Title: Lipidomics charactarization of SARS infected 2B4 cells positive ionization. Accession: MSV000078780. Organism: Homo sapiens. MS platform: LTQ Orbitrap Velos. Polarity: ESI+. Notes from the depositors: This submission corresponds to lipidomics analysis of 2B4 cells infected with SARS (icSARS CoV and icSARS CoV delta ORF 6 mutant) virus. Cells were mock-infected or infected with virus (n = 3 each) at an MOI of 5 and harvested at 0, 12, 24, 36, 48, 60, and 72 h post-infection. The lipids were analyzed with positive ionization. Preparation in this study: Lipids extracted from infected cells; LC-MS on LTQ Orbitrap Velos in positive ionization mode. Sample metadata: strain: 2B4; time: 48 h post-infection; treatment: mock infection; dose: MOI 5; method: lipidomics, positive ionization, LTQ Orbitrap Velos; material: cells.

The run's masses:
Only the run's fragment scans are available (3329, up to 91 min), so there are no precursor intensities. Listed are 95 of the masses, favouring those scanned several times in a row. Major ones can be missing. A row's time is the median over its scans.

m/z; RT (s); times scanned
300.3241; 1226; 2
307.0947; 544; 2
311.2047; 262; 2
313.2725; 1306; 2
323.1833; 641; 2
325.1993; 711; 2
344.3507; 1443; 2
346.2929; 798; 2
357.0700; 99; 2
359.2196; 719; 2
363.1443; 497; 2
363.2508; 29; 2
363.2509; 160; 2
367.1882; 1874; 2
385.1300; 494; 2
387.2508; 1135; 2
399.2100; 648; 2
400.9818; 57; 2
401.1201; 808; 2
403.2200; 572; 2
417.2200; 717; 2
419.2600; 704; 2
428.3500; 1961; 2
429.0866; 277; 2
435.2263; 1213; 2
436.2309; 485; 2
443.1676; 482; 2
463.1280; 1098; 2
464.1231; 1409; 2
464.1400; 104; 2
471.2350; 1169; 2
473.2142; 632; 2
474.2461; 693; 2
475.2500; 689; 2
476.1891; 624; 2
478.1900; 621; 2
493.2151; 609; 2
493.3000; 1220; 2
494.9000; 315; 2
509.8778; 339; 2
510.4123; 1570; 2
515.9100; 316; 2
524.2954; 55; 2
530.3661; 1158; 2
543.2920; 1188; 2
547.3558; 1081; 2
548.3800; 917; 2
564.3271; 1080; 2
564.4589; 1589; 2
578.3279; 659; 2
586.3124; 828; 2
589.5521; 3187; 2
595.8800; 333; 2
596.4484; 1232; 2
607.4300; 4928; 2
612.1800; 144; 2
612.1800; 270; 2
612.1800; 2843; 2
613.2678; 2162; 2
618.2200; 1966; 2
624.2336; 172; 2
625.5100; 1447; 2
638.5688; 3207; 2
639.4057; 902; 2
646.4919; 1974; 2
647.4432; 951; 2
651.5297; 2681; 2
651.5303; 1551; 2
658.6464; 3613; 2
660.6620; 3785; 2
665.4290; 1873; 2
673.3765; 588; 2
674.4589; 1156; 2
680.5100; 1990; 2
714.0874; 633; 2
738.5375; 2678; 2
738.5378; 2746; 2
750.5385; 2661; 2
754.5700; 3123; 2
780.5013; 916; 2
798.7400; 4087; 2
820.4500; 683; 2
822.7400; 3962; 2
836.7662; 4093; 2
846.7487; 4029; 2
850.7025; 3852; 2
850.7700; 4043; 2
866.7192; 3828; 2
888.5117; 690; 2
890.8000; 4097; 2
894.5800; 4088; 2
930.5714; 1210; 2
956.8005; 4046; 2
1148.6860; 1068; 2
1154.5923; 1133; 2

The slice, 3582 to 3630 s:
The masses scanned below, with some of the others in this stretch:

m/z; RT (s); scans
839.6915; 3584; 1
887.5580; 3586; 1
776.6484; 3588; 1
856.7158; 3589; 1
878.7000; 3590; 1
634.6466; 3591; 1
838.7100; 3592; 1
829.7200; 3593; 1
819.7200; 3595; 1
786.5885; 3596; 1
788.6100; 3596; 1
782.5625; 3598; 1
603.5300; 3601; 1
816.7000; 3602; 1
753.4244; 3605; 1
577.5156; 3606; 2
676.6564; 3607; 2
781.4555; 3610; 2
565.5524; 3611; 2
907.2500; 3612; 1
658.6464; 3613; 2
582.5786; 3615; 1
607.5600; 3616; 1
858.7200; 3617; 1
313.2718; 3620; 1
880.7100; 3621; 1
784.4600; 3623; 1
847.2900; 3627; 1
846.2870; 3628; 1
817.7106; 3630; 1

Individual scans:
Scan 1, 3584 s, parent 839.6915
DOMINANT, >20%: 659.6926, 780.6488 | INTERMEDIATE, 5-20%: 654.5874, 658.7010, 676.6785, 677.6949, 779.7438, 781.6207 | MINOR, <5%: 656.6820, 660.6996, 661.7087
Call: Best ion formula, uncertain: C47H97N2NaO6P+. A better scan would help confirm this.

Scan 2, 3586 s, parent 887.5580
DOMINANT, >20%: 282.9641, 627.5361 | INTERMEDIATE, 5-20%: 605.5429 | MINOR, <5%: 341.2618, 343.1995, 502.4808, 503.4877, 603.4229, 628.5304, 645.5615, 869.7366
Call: Best ion formula, uncertain: C47H84O13P+. A better scan would help confirm this.

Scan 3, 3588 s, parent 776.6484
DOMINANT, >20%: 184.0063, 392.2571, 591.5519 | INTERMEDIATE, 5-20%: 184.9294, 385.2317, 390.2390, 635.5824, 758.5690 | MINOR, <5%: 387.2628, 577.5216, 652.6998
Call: Best ion formula, uncertain: C44H91NO7P+. A better scan would help confirm this.

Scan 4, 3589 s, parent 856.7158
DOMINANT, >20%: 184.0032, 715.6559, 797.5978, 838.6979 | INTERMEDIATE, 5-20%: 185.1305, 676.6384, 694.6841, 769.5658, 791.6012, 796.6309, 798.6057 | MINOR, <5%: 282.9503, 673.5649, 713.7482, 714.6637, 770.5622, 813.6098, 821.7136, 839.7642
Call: Best ion formula, uncertain: C50H98NO9+. A better scan would help confirm this.

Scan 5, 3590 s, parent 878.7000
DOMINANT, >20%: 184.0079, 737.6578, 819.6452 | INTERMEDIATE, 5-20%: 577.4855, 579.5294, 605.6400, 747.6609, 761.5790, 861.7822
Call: Best ion formula, uncertain: C50H97NNaO9+. Another ion of the same compound would help confirm this. Confidence 0.65.
Annotated peaks:
  737.6578 = C44H90NaO6+
  184.0079 = C3H6NO8+

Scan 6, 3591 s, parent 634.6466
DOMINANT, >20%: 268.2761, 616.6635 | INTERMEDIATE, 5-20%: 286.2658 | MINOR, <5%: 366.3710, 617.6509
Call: Best ion formula, uncertain: C42H84NO2+. A better scan would help confirm this. Much of the strong signal is not assigned to this ion.

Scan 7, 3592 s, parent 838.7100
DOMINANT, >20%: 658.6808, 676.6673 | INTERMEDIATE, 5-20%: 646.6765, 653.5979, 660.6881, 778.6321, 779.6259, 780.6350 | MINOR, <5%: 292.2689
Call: Tentatively the lipid HexCer 44:2;O2 (C50H95NO8, [M+H]+). A better scan would help confirm this. Confidence 0.54.
Annotated peaks:
  658.6808 = C45H88NO+

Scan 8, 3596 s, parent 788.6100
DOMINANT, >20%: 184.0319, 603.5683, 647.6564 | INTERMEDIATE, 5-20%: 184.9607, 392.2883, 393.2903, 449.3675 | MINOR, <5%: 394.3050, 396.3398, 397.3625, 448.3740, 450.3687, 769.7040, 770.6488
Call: Best ion formula, uncertain: C44H87NO8P+.

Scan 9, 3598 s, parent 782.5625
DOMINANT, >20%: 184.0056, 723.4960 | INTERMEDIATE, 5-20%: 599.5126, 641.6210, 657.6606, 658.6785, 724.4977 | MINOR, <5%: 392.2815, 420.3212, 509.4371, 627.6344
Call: Best ion formula, uncertain: C42H82NNaO8P+. A better scan would help confirm this.

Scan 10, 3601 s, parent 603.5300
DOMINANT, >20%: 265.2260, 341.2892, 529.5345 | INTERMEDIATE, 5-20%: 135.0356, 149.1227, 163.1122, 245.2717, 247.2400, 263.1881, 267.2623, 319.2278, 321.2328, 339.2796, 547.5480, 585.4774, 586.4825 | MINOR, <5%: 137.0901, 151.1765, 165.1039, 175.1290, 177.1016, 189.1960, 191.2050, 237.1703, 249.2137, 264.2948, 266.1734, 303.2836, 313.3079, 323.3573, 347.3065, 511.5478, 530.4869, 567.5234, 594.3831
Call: Composition C39H71O4+; not identified further. A better scan would help confirm this.

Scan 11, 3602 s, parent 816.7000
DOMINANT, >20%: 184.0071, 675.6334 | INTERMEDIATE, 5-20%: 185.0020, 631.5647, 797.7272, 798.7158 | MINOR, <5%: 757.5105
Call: Best ion formula, uncertain: C47H96N2O6P+. What was isolated is the M+1 isotope of that ion.

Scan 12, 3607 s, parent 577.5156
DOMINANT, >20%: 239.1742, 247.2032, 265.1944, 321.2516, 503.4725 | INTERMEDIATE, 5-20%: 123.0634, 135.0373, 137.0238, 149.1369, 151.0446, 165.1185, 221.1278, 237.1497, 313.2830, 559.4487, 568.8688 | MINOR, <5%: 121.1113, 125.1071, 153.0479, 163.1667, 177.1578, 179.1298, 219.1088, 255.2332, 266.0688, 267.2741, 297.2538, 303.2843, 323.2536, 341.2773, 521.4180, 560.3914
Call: Best ion formula, uncertain: C37H69O4+.

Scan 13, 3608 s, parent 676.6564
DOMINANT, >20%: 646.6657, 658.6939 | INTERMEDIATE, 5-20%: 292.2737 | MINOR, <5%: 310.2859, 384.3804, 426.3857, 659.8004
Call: Composition C44H86NO3+; not identified further. A better scan would help confirm this. Much of the strong signal is not assigned to this ion.

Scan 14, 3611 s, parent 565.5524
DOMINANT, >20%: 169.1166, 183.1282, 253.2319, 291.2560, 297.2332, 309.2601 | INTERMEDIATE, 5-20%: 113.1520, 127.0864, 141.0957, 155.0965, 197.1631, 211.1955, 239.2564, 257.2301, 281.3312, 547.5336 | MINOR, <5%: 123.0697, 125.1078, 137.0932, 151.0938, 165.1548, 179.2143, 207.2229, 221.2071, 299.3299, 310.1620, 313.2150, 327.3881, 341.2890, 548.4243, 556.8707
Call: Best ion formula, uncertain: C37H73O3+. Another ion of the same compound would help confirm this. Much of the strong signal is not assigned to this ion.

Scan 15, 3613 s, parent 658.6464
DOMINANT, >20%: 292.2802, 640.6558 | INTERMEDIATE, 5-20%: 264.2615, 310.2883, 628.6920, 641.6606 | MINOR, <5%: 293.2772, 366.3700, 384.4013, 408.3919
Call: Composition C44H84NO2+; not identified further. A better scan would help confirm this. Much of the strong signal is not assigned to this ion.

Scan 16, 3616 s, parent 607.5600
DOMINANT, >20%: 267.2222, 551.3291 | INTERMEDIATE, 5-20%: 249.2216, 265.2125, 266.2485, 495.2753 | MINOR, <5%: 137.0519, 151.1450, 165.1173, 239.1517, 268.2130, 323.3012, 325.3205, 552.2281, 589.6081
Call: Best ion formula, uncertain: C39H75O4+. A better scan would help confirm this.

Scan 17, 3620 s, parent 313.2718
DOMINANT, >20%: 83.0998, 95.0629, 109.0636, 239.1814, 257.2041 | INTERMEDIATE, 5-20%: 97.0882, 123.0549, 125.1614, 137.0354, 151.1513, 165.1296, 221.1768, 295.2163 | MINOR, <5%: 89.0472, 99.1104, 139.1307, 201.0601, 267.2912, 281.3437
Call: Best ion formula, uncertain: C19H37O3+. A better scan would help confirm this. Much of the strong signal is not assigned to this ion.

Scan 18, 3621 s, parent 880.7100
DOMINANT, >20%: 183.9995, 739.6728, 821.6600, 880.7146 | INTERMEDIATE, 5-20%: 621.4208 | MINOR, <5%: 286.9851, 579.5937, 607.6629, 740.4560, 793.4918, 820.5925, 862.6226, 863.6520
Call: Probably PC O-44:4, C52H98NO7P, as [M+H]+. A better scan would help confirm this. Confidence 0.86.
Annotated peaks:
  880.7146 = C52H99NO7P+ (precursor)
  821.6600 = C49H92NO6P+•
  183.9995 = C3H7NO6P+

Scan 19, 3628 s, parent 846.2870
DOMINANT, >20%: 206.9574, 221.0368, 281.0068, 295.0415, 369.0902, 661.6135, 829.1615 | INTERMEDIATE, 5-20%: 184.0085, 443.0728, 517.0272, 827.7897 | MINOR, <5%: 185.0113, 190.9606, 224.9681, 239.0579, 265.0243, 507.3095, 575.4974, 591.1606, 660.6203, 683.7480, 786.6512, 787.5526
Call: Likely siloxane background ion. A better scan would help confirm this. Confidence 0.93.

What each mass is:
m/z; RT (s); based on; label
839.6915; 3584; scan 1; tentatively C47H97N2NaO6P+
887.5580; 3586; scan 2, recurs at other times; tentatively C47H84O13P+ (perhaps background, or a peak's tail)
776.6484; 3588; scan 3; tentatively C44H91NO7P+
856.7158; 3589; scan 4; tentatively C50H98NO9+
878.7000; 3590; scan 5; tentatively C50H97NNaO9+
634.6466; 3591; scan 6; tentatively C42H84NO2+ (the spectrum may be mixed)
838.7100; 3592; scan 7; tentatively HexCer 44:2;O2, C50H95NO8 [M+H]+
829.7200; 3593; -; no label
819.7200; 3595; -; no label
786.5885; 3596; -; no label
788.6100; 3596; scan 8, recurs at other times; tentatively C44H87NO8P+ (perhaps background, or a peak's tail)
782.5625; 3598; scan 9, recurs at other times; tentatively C42H82NNaO8P+ (perhaps background, or a peak's tail)
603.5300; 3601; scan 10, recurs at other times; probably C39H71O4+ (perhaps background, or a peak's tail)
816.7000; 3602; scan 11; perhaps an isotope peak of C47H96N2O6P+
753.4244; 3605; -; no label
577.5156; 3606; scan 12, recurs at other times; tentatively C37H69O4+ (perhaps background, or a peak's tail)
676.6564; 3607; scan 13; probably C44H86NO3+ (the spectrum may be mixed)
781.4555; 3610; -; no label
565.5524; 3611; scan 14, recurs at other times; tentatively C37H73O3+ (the spectrum may be mixed) (perhaps background, or a peak's tail)
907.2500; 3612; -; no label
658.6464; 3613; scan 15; probably C44H84NO2+ (the spectrum may be mixed)
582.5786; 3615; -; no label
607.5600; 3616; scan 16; tentatively C39H75O4+
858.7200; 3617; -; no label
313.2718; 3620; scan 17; tentatively C19H37O3+ (the spectrum may be mixed)
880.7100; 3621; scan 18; likely PC O-44:4, C52H98NO7P [M+H]+
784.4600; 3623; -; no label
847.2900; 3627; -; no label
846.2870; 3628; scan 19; probably a siloxane background ion
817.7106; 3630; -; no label